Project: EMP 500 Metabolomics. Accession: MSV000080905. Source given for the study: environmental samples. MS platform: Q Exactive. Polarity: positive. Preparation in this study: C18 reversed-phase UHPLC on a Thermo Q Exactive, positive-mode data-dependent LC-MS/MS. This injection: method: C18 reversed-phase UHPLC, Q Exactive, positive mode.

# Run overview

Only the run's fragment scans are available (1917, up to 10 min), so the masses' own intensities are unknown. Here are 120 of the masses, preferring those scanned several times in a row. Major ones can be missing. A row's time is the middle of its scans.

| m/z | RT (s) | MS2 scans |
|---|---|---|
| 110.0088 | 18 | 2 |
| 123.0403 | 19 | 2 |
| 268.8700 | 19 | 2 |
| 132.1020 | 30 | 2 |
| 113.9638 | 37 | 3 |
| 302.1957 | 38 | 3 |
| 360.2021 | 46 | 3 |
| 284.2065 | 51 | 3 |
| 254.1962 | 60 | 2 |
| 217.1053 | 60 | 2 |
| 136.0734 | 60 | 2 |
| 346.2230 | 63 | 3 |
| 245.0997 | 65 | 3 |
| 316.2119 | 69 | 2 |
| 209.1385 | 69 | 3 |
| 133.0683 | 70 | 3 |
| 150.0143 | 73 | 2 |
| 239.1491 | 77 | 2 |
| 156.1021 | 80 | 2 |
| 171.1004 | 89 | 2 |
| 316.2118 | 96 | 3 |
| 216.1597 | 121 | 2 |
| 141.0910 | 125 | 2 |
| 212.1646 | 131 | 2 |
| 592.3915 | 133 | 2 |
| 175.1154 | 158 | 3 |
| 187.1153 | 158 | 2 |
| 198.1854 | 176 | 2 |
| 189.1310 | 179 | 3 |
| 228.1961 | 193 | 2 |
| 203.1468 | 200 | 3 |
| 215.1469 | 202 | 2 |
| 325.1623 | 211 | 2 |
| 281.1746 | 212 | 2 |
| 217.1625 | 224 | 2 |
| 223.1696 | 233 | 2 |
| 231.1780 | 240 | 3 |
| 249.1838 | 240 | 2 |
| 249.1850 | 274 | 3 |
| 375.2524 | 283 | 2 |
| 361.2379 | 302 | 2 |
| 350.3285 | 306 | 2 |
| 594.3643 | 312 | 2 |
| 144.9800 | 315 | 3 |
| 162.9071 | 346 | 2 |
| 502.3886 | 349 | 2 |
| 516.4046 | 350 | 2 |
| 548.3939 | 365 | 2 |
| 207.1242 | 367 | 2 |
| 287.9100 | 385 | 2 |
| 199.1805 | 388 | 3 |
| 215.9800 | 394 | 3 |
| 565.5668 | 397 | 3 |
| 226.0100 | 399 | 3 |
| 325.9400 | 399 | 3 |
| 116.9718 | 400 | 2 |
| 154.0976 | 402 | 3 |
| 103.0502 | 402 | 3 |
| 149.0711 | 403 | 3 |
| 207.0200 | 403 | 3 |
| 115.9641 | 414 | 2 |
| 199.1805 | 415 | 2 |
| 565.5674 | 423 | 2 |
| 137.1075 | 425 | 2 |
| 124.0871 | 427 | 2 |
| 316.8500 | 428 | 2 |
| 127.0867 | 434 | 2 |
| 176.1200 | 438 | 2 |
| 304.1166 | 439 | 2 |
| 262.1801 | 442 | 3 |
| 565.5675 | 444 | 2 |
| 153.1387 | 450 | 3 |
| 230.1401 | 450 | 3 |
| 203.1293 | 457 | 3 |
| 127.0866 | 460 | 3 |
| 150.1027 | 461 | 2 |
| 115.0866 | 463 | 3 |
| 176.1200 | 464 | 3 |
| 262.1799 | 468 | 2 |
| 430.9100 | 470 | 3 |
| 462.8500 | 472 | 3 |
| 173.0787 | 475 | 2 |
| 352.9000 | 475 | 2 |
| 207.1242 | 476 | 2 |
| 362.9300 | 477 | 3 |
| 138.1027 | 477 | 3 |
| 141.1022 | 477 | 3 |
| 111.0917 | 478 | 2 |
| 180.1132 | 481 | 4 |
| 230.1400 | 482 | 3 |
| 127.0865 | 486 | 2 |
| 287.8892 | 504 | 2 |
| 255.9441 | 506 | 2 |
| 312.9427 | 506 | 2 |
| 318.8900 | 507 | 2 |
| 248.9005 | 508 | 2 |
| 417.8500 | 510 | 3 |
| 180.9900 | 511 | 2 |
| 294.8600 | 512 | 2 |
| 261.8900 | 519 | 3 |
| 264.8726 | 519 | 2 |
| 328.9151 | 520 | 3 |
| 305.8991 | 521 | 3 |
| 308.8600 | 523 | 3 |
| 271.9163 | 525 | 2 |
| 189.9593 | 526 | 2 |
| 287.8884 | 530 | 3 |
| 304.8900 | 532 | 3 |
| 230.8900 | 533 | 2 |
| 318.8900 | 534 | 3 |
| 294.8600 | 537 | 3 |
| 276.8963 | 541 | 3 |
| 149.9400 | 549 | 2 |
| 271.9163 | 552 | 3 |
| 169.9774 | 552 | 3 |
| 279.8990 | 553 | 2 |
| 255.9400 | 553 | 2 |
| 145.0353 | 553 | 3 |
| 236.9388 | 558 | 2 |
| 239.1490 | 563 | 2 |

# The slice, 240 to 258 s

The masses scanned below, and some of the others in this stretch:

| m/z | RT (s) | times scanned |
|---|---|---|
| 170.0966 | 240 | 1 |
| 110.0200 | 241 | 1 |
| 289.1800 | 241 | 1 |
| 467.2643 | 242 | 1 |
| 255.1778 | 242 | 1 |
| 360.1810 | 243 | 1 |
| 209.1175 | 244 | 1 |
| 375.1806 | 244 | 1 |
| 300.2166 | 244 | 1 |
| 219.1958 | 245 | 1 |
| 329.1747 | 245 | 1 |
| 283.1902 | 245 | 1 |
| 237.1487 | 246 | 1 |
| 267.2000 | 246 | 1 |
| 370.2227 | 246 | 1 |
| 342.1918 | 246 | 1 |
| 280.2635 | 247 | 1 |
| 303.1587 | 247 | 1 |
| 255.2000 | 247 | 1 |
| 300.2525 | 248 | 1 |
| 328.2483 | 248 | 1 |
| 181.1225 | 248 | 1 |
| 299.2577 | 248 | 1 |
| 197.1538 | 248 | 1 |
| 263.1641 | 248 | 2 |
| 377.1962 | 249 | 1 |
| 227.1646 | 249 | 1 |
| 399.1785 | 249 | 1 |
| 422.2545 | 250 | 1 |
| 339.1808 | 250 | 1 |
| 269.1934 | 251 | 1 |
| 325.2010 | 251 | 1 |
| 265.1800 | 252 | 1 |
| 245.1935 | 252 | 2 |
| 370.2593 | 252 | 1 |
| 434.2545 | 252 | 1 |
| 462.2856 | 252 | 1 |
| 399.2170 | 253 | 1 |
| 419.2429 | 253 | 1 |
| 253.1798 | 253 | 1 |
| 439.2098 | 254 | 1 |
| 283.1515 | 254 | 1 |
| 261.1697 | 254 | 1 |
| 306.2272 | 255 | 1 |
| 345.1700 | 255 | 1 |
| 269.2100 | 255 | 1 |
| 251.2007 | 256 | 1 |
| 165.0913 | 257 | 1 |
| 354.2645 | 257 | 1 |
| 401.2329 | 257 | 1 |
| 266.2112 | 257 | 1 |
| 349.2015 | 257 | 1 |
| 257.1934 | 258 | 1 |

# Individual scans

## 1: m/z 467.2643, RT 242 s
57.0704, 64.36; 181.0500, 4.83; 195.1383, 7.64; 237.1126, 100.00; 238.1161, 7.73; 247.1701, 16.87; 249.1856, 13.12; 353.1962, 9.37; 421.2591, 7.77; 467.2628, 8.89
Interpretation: Best ion formula, uncertain: C25H39O8+. Another ion of the same compound would help confirm this.
Annotated peaks: 467.2628 = precursor; 421.2591 = C24H37O6+ loss of CH2O2; 353.1962 = C19H29O6+ loss of C6H10O2; 249.1856 = C16H25O2+; 247.1701 = C16H23O2+; 237.1126 = C13H17O4+; 195.1383 = C12H19O2+; 181.0500 = C9H9O4+; 57.0704 = C4H9+

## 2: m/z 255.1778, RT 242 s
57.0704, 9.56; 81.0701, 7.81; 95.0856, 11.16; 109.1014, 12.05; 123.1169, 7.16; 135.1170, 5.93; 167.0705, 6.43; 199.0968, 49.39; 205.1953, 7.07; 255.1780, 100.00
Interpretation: Best ion formula, uncertain: C15H27OS+. This scan alone may not settle the call.
Annotated peaks: 255.1780 = precursor; 205.1953 = C15H25+ loss of H2OS; 135.1170 = C10H15+ loss of C5H12OS; 123.1169 = C9H15+ loss of C6H12OS; 109.1014 = C8H13+ loss of C7H14OS; 95.0856 = C7H11+ loss of C8H16OS; 81.0701 = C6H9+ loss of C9H18OS; 57.0704 = C4H9+ loss of C11H18OS

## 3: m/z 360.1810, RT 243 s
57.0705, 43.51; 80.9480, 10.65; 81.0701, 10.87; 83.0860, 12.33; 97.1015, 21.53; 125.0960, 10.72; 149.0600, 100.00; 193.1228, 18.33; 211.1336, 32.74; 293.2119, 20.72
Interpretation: Best ion formula, uncertain: C20H26NO5+.
Annotated peaks: 211.1336 = C12H19O3+ loss of C8H7NO2; 193.1228 = C12H17O2+ loss of C8H9NO3; 149.0600 = C9H9O2+; 125.0960 = C8H13O+; 97.1015 = C7H13+; 83.0860 = C6H11+; 81.0701 = C6H9+; 57.0705 = C4H9+

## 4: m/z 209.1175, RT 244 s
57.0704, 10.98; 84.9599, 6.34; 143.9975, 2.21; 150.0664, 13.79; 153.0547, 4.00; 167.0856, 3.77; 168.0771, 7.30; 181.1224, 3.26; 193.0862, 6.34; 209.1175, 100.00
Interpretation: Best ion formula, uncertain: C12H17O3+.

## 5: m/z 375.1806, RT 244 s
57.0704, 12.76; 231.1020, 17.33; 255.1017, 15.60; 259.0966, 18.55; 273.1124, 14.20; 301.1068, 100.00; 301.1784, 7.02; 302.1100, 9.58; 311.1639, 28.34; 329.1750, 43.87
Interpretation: Ion formula C21H27O6+; adduct and structure open.
Annotated peaks: 329.1750 = C20H25O4+ loss of CH2O2; 311.1639 = C20H23O3+ loss of CH2O2 + H2O; 301.1068 = C17H17O5+ loss of C4H10O; 273.1124 = C16H17O4+ loss of C5H10O2; 259.0966 = C15H15O4+ loss of C6H12O2; 255.1017 = C16H15O3+ loss of C5H12O3; 231.1020 = C14H15O3+ loss of C7H12O3; 57.0704 = C4H9+

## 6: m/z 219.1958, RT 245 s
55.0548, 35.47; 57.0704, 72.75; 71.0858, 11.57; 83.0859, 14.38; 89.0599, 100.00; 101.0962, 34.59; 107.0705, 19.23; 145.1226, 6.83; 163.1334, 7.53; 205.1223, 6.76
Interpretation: [M+H]+ of C12H26O3, probably 1-[2-(2-butoxyethoxy)ethoxy]butane, CCCCOCCOCCOCCCC. Class: Organooxygen compounds.
Candidates for C12H26O3 [M+H]+, with the chance of each: 1-[2-(2-butoxyethoxy)ethoxy]butane, CCCCOCCOCCOCCCC (70%); something else (30%)
Annotated peaks: 163.1334 = C8H19O3+ (piece *OCCOCCOCCCC); 145.1226 = C8H17O2+ (piece *CCOCCOCCCC); 107.0705 = C4H11O3+ loss of C8H16; 101.0962 = C6H13O+ (piece *CCOCCCC); 83.0859 = C6H11+; 71.0858 = C5H11+ loss of C7H16O3; 57.0704 = C4H9+ (piece *CCCC); 55.0548 = C4H7+

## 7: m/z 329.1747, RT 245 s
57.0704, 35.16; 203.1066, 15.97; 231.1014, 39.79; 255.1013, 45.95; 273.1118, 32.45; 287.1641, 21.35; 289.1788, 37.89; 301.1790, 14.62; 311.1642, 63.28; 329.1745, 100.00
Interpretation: Ion formula C20H25O4+; adduct and structure open.
Annotated peaks: 329.1745 = precursor; 311.1642 = C20H23O3+ loss of H2O; 301.1790 = C19H25O3+ loss of CO; 287.1641 = C18H23O3+ loss of C2H2O; 273.1118 = C16H17O4+ loss of C4H8; 255.1013 = C16H15O3+ loss of C4H10O; 231.1014 = C14H15O3+ loss of C6H10O; 203.1066 = C13H15O2+ loss of C7H10O2; 57.0704 = C4H9+

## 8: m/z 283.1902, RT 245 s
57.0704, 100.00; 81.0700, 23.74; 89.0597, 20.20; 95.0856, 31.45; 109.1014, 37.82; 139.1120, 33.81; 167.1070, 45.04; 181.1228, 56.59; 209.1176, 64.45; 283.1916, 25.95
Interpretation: Ion C16H27O4+, likely [M+H]+ of C16H26O4; structure open. This scan alone may not settle the call.
Annotated peaks: 283.1916 = precursor; 209.1176 = C12H17O3+ loss of C4H10O; 181.1228 = C11H17O2+ loss of C5H10O2; 167.1070 = C10H15O2+ loss of C6H12O2; 139.1120 = C9H15O+ loss of C7H12O3; 109.1014 = C8H13+ loss of C8H14O4; 95.0856 = C7H11+ loss of C9H16O4; 81.0700 = C6H9+; 57.0704 = C4H9+

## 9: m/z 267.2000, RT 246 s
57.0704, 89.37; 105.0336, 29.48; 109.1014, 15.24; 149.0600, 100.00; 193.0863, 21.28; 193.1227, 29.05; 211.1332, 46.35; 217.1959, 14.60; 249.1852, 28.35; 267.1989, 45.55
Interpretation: Low-mass fragments fit 57.0704 C4H9+. Formula: undetermined. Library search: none.

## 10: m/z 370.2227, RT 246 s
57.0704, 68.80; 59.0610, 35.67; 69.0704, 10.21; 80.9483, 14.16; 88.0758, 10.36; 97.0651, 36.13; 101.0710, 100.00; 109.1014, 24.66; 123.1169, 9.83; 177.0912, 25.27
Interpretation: Best ion formula, uncertain: C19H32NO6+. Another ion of the same compound would help confirm this.
Annotated peaks: 177.0912 = C11H13O2+ loss of C8H19NO4; 123.1169 = C9H15+; 109.1014 = C8H13+; 97.0651 = C6H9O+; 88.0758 = C4H10NO+; 69.0704 = C5H9+; 57.0704 = C4H9+

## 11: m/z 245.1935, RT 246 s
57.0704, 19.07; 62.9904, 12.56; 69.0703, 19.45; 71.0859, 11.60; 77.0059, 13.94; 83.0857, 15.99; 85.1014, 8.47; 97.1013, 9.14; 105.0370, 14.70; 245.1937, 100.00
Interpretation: Ion C14H29OS+, likely [M+H]+ of C14H28OS; structure open.
Annotated peaks: 245.1937 = precursor; 105.0370 = C4H9OS+ loss of C10H20; 97.1013 = C7H13+ loss of C7H16OS; 85.1014 = C6H13+ loss of C8H16OS; 83.0857 = C6H11+ loss of C8H18OS; 77.0059 = C2H5OS+ loss of C12H24; 71.0859 = C5H11+ loss of C9H18OS; 69.0703 = C5H9+ loss of C9H20OS; 62.9904 = CH3OS+ loss of C13H26; 57.0704 = C4H9+ loss of C10H20OS

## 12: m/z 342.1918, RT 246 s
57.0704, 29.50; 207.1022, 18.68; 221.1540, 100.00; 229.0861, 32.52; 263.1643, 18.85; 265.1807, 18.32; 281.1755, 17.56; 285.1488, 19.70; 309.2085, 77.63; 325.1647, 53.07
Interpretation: Best ion formula, uncertain: C17H28NO6+.
Annotated peaks: 325.1647 = C17H25O6+ loss of NH3; 281.1755 = C16H25O4+ loss of CH3NO2; 265.1807 = C16H25O3+ loss of CH3NO3; 263.1643 = C16H23O3+ loss of CH5NO3; 229.0861 = C14H13O3+; 221.1540 = C14H21O2+ loss of C3H7NO4; 207.1022 = C12H15O3+ loss of C5H13NO3; 57.0704 = C4H9+

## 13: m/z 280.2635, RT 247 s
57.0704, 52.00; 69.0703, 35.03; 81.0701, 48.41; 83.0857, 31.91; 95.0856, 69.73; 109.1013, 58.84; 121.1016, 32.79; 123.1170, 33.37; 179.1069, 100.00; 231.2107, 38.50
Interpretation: Best ion formula, uncertain: C18H34NO+.
Annotated peaks: 231.2107 = C17H27+; 123.1170 = C9H15+ loss of C9H19NO; 121.1016 = C9H13+ loss of C9H21NO; 109.1013 = C8H13+ loss of C10H21NO; 95.0856 = C7H11+ loss of C11H23NO; 83.0857 = C6H11+ loss of C12H23NO; 81.0701 = C6H9+ loss of C12H25NO; 69.0703 = C5H9+; 57.0704 = C4H9+

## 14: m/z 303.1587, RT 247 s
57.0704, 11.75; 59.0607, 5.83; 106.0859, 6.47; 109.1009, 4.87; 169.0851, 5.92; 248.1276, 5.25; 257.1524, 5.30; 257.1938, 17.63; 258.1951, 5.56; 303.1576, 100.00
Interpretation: Best ion formula, uncertain: C18H23O4+.

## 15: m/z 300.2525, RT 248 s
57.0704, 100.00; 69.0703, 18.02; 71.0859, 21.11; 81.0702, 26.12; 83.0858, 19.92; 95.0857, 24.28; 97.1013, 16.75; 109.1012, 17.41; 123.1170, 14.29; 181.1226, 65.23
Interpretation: Best ion formula, uncertain: C17H34NO3+.
Annotated peaks: 123.1170 = C9H15+ loss of C8H19NO3; 109.1012 = C8H13+ loss of C9H21NO3; 97.1013 = C7H13+; 95.0857 = C7H11+; 83.0858 = C6H11+; 81.0702 = C6H9+; 71.0859 = C5H11+; 69.0703 = C5H9+; 57.0704 = C4H9+

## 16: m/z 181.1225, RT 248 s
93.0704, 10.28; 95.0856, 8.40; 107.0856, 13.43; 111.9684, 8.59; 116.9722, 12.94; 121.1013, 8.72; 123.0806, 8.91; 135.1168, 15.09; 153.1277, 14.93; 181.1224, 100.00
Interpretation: Ion C11H17O2+, likely [M+H]+ of C11H16O2; structure open.
Annotated peaks: 181.1224 = precursor; 153.1277 = C10H17O+ loss of CO; 135.1168 = C10H15+ loss of CH2O2; 123.0806 = C8H11O+ loss of C3H6O; 121.1013 = C9H13+ loss of C2H4O2; 107.0856 = C8H11+ loss of C3H6O2; 95.0856 = C7H11+ loss of C4H6O2; 93.0704 = C7H9+ loss of C4H8O2

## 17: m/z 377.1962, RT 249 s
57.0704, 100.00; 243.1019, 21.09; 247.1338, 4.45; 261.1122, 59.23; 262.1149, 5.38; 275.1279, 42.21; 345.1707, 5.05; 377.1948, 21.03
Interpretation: Tentatively C=C1C(=O)OC2C=C(C)CCC=C(C=O)C(OC)C(OC(=O)C(C)CC)C12 or a related isomer (C21H28O6, [M+H]+). Class: Prenol lipids.
Annotated peaks: 377.1948 = precursor; 345.1707 = C20H25O5+ loss of CH4O; 275.1279 = C16H19O4+ loss of C5H10O2; 261.1122 = C15H17O4+ loss of C6H12O2; 247.1338 = C15H19O3+ loss of C6H10O3; 243.1019 = C15H15O3+ loss of C6H14O3; 57.0704 = C4H9+

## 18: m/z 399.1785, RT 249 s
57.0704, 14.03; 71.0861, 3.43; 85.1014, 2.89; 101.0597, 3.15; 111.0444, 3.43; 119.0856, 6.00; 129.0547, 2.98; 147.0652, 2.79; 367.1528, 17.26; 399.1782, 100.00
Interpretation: Comes out with scan 17, and the two masses fit one molecule, C21H28O6, as [M+H]+ there and [M+Na]+ here. Without that clue: Neutral losses: CH4O to 367.1528. Low-mass fragments fit 119.0856 C9H11+, 111.0444 C6H7O2+, 85.1014 C6H13+, 71.0861 C5H11+, 57.0704 C4H9+. Formula: undetermined. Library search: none.

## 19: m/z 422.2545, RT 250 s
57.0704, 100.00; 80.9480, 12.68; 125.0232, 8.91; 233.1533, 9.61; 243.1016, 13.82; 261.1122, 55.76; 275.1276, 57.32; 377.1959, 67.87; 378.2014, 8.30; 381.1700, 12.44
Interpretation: Best ion formula, uncertain: C23H36NO6+.
Annotated peaks: 377.1959 = C21H29O6+ loss of C2H7N; 275.1276 = C16H19O4+ loss of C7H17NO2; 261.1122 = C15H17O4+ loss of C8H19NO2; 233.1533 = C15H21O2+ loss of C8H15NO4; 125.0232 = C6H5O3+; 57.0704 = C4H9+

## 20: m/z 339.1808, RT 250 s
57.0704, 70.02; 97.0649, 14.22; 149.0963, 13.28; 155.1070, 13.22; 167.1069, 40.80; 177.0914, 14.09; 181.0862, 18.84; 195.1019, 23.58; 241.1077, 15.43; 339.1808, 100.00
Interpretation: Ion formula C18H27O6+; adduct and structure open.
Annotated peaks: 339.1808 = precursor; 241.1077 = C12H17O5+ loss of C6H10O; 195.1019 = C11H15O3+ loss of C7H12O3; 181.0862 = C10H13O3+ loss of C8H14O3; 177.0914 = C11H13O2+ loss of C7H14O4; 167.1069 = C10H15O2+ loss of C8H12O4; 155.1070 = C9H15O2+ loss of C9H12O4; 149.0963 = C10H13O+ loss of C8H14O5; 97.0649 = C6H9O+; 57.0704 = C4H9+

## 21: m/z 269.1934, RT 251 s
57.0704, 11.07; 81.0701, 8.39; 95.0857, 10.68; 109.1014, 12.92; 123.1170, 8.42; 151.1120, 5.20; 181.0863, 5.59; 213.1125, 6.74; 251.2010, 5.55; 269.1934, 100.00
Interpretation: Low-mass fragments fit 151.1120 C10H15O+, 123.1170 C9H15+, 109.1014 C8H13+, 95.0857 C7H11+, 81.0701 C6H9+, 57.0704 C4H9+. Ranked ion formulas (unconfirmed): C16H29OS+, score 0.12. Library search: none.

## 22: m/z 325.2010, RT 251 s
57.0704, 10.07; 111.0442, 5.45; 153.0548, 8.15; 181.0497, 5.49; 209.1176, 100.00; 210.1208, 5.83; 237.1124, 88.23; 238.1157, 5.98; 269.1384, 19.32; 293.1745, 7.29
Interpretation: Ion C18H29O5+, likely [M+H]+ of C18H28O5; structure open.
Annotated peaks: 293.1745 = C17H25O4+ loss of CH4O; 269.1384 = C14H21O5+ loss of C4H8; 237.1124 = C13H17O4+ loss of C5H12O; 209.1176 = C12H17O3+ loss of C6H12O2; 181.0497 = C9H9O4+ loss of C9H20O; 153.0548 = C8H9O3+ loss of C10H20O2; 111.0442 = C6H7O2+; 57.0704 = C4H9+

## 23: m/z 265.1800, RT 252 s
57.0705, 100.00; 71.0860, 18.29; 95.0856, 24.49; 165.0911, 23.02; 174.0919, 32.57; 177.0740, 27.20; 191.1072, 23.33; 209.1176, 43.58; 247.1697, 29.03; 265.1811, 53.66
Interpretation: Ion formula C16H25O3+; adduct and structure open.
Annotated peaks: 265.1811 = precursor; 247.1697 = C16H23O2+ loss of H2O; 209.1176 = C12H17O3+ loss of C4H8; 191.1072 = C12H15O2+ loss of C4H10O; 165.0911 = C10H13O2+ loss of C6H12O; 95.0856 = C7H11+ loss of C9H14O3; 71.0860 = C5H11+ loss of C11H14O3; 57.0705 = C4H9+

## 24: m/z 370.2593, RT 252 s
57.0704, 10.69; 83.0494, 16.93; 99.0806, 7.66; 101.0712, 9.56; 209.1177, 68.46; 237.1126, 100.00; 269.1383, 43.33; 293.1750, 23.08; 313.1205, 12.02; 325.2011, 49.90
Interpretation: Best ion formula, uncertain: C20H36NO5+.
Annotated peaks: 325.2011 = C18H29O5+ loss of C2H7N; 293.1750 = C17H25O4+; 269.1383 = C14H21O5+ loss of C6H15N; 209.1177 = C12H17O3+ loss of C8H19NO2; 99.0806 = C6H11O+; 83.0494 = C5H7O+; 57.0704 = C4H9+

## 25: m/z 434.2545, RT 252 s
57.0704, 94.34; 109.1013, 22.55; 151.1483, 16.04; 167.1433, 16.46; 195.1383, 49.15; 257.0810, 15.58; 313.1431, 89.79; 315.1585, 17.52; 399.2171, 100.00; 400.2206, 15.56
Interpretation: Ion C24H36NO6+, likely [M+NH4]+ of C24H32O6; structure open.
Annotated peaks: 399.2171 = C24H31O5+ loss of H2O + NH3; 315.1585 = C19H23O4+ loss of C5H13NO2; 195.1383 = C12H19O2+; 167.1433 = C11H19O+; 151.1483 = C11H19+; 109.1013 = C8H13+; 57.0704 = C4H9+

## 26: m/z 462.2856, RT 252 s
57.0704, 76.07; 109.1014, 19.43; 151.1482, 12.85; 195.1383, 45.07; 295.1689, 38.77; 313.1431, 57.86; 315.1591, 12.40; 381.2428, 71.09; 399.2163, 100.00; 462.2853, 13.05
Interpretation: Ion C26H40NO6+, likely [M+NH4]+ of C26H36O6; structure open.
Annotated peaks: 462.2853 = precursor; 399.2163 = C24H31O5+; 381.2428 = C25H33O3+; 315.1591 = C19H23O4+ loss of C7H17NO2; 195.1383 = C12H19O2+; 151.1482 = C11H19+; 109.1014 = C8H13+; 57.0704 = C4H9+

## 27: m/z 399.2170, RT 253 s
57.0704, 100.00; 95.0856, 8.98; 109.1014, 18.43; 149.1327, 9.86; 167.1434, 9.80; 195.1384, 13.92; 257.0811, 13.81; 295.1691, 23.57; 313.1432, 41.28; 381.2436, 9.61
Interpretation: Comes out with scan 25, and the two masses fit one molecule, C24H32O6, as [M+NH4]+ there and [M+H-H2O]+ here. The ion is then C24H31O5+.
Annotated peaks: 313.1432 = C19H21O4+ loss of C5H10O; 295.1691 = C20H23O2+ loss of C4H8O3; 257.0811 = C15H13O4+ loss of C9H18O; 195.1384 = C12H19O2+; 167.1434 = C11H19O+; 149.1327 = C11H17+; 109.1014 = C8H13+; 95.0856 = C7H11+; 57.0704 = C4H9+

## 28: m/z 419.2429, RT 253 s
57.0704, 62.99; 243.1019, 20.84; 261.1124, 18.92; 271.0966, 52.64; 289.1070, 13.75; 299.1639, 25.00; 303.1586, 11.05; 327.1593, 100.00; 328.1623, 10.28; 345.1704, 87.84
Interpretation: Ion C24H35O6+, likely [M+H]+ of C24H34O6; structure open.
Annotated peaks: 345.1704 = C20H25O5+ loss of C4H10O; 303.1586 = C18H23O4+ loss of C6H12O2; 299.1639 = C19H23O3+ loss of C5H12O3; 289.1070 = C16H17O5+ loss of C8H18O; 261.1124 = C15H17O4+ loss of C9H18O2; 243.1019 = C15H15O3+ loss of C9H20O3; 57.0704 = C4H9+

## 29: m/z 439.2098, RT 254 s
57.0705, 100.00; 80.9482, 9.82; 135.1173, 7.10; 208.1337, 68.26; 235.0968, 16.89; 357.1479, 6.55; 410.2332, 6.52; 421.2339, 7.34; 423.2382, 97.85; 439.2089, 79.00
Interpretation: Elutes with scan 25, and together they fit one molecule, C24H32O6, as [M+NH4]+ there and [M+Na]+ here. So this ion is probably C24H32NaO6+.

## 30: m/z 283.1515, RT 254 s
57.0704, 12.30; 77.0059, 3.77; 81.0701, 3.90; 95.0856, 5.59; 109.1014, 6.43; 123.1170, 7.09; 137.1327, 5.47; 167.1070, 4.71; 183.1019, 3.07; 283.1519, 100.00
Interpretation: Ion C13H24NaO5+, likely [M+Na]+ of C13H24O5; structure open. Another ion of the same compound would help confirm this.
Annotated peaks: 283.1519 = precursor; 183.1019 = C10H15O3+; 167.1070 = C10H15O2+; 137.1327 = C10H17+ loss of C3H7NaO5; 123.1170 = C9H15+ loss of C4H9NaO5; 109.1014 = C8H13+ loss of C5H11NaO5; 95.0856 = C7H11+ loss of C6H13NaO5; 81.0701 = C6H9+; 57.0704 = C4H9+

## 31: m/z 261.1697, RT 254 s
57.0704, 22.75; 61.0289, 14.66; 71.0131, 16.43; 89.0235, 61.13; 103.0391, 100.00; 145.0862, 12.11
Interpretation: Appears at about the same time as scan 30, and the two masses fit one molecule, C13H24O5, as [M+Na]+ there and [M+H]+ here. That would make the ion C13H25O5+.
Annotated peaks: 145.0862 = C7H13O3+ loss of C6H12O2; 103.0391 = C4H7O3+ loss of C9H18O2; 89.0235 = C3H5O3+ loss of C10H20O2; 71.0131 = C3H3O2+ loss of C10H22O3; 61.0289 = C2H5O2+; 57.0704 = C4H9+

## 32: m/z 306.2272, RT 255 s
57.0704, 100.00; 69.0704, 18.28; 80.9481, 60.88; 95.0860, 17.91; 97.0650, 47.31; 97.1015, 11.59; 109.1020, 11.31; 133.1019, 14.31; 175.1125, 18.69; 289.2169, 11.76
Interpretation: Low-mass fragments fit 133.1019 C10H13+, 109.1020 C8H13+, 97.1015 C7H13+, 97.0650 C6H9O+, 95.0860 C7H11+, 69.0704 C5H9+, 57.0704 C4H9+. Formula: undetermined. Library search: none.

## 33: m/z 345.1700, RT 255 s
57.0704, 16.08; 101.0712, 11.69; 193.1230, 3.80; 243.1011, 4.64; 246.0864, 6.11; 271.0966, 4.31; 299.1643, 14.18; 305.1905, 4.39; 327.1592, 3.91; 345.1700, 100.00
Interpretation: Ion C20H25O5+, likely [M+H]+ of C20H24O5; structure open.
Annotated peaks: 345.1700 = precursor; 327.1592 = C20H23O4+ loss of H2O; 299.1643 = C19H23O3+ loss of CH2O2; 271.0966 = C16H15O4+ loss of C4H10O; 243.1011 = C15H15O3+ loss of C5H10O2; 193.1230 = C12H17O2+ loss of C8H8O3; 57.0704 = C4H9+

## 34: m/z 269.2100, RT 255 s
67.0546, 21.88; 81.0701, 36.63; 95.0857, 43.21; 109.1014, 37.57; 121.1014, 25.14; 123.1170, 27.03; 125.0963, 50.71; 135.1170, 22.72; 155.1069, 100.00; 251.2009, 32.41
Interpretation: Tentatively the lipid FA 16:2;O (C16H28O3, [M+H]+).
Annotated peaks: 251.2009 = C16H27O2+ loss of H2O; 155.1069 = C9H15O2+ loss of C7H14O; 135.1170 = C10H15+ loss of C6H14O3; 125.0963 = C8H13O+ loss of C8H16O2; 123.1170 = C9H15+ loss of C7H14O3; 121.1014 = C9H13+ loss of C7H16O3; 109.1014 = C8H13+ loss of C8H16O3; 95.0857 = C7H11+ loss of C9H18O3; 81.0701 = C6H9+ loss of C10H20O3; 67.0546 = C5H7+

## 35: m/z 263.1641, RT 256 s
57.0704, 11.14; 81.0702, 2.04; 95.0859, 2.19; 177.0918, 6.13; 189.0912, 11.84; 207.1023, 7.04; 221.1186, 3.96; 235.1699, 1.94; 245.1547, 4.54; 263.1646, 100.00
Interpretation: Ion formula C16H23O3+; adduct and structure open.
Candidates for C16H22O3 [M+H]+, with the chance of each: 4,7-ditert-butyl-5-hydroxy-3H-1-benzofuran-2-one, CC(C)(C)c1cc(O)c(C(C)(C)C)c2c1OC(=O)C2 (6%); 5,7-ditert-butyl-3-hydroxy-3H-1-benzofuran-2-one, CC(C)(C)c1cc2c(c(C(C)(C)C)c1)OC(=O)C2O (4%); comosusol B, C=CC(C)(C)c1cc(O)c(C=CC(C)(C)O)cc1O (3%); something else (87%)
Annotated peaks: 263.1646 = precursor; 245.1547 = C16H21O2+ loss of H2O; 235.1699 = C15H23O2+ loss of CO; 221.1186 = C13H17O3+ loss of C3H6; 207.1023 = C12H15O3+ loss of C4H8; 189.0912 = C12H13O2+ loss of C4H10O; 177.0918 = C11H13O2+ loss of C5H10O; 95.0859 = C7H11+ loss of C9H12O3; 81.0702 = C6H9+ loss of C10H14O3; 57.0704 = C4H9+

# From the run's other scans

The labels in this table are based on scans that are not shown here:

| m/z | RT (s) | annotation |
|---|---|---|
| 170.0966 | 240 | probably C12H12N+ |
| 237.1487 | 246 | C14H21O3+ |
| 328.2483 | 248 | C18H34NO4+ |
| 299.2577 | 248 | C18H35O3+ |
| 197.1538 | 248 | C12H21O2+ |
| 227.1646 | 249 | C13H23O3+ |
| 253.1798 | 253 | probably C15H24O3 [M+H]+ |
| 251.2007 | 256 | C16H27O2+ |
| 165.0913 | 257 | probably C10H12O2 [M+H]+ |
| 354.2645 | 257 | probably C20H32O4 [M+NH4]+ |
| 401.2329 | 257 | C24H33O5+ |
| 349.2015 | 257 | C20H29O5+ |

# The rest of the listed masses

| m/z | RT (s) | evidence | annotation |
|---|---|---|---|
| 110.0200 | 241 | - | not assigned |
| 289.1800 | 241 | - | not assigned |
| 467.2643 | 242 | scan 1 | tentatively C25H39O8+ |
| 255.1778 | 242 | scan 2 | tentatively C15H27OS+ |
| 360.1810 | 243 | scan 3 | tentatively C20H26NO5+ |
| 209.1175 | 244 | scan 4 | tentatively C12H17O3+ |
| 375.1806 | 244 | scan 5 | C21H27O6+ |
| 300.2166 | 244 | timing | probably [M+NH4]+ of the molecule that gives 283.1902 (C16H26O4) |
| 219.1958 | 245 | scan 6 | likely 1-[2-(2-butoxyethoxy)ethoxy]butane, C12H26O3 [M+H]+, usually a lab contaminant |
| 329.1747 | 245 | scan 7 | C20H25O4+ |
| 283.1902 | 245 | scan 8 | probably C16H26O4 [M+H]+ |
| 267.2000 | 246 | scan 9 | not assigned |
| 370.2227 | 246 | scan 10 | tentatively C19H32NO6+ |
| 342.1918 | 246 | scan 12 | tentatively C17H28NO6+ |
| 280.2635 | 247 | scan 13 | tentatively C18H34NO+ |
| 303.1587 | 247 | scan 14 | tentatively C18H23O4+ |
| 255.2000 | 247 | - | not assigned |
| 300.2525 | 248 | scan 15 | tentatively C17H34NO3+ |
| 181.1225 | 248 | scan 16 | probably C11H16O2 [M+H]+ |
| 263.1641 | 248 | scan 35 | C16H23O3+ |
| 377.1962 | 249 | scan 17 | tentatively C=C1C(=O)OC2C=C(C)CCC=C(C=O)C(OC)C(OC(=O)C(C)CC)C12 or an isomer, C21H28O6 [M+H]+ |
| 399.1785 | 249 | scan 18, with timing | probably [M+Na]+ of the molecule that gives 377.1962 (C21H28O6) |
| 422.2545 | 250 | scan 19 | tentatively C23H36NO6+ |
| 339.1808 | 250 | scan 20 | C18H27O6+ |
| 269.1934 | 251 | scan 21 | not assigned |
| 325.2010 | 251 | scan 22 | probably C18H28O5 [M+H]+ |
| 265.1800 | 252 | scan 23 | C16H25O3+ |
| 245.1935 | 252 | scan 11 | probably C14H28OS [M+H]+ |
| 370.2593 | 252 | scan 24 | tentatively C20H36NO5+ |
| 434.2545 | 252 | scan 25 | probably C24H32O6 [M+NH4]+ |
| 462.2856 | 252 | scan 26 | probably C26H36O6 [M+NH4]+ |
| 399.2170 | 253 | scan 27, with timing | probably [M+H-H2O]+ of the molecule that gives 434.2545 (C24H32O6) |
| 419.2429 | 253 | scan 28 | probably C24H34O6 [M+H]+ |
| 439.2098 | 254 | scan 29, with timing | probably [M+Na]+ of the molecule that gives 434.2545 (C24H32O6) |
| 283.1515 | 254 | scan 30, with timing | probably [M+Na]+ of the molecule that gives 261.1697 (C13H24O5) |
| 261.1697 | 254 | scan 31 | probably C13H24O5 [M+H]+ |
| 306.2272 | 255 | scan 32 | not assigned |
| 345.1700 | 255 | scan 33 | probably C20H24O5 [M+H]+ |
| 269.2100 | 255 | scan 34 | tentatively FA 16:2;O, C16H28O3 [M+H]+ |
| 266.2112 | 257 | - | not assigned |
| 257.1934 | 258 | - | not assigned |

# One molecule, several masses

- At 245 s, 2 masses probably come from one molecule, C16H26O4: 283.1902 [M+H]+ and 300.2166 [M+NH4]+.
- At 249 s, 2 masses probably come from one molecule, tentatively C=C1C(=O)OC2C=C(C)CCC=C(C=O)C(OC)C(OC(=O)C(C)CC)C12 or an isomer (C21H28O6): 377.1962 [M+H]+ and 399.1785 [M+Na]+.
- At 252 s, 3 masses probably come from one molecule, C24H32O6: 434.2545 [M+NH4]+, 439.2098 [M+Na]+ and 399.2170 [M+H-H2O]+.
- At 254 s, 2 masses probably come from one molecule, C13H24O5: 261.1697 [M+H]+ and 283.1515 [M+Na]+.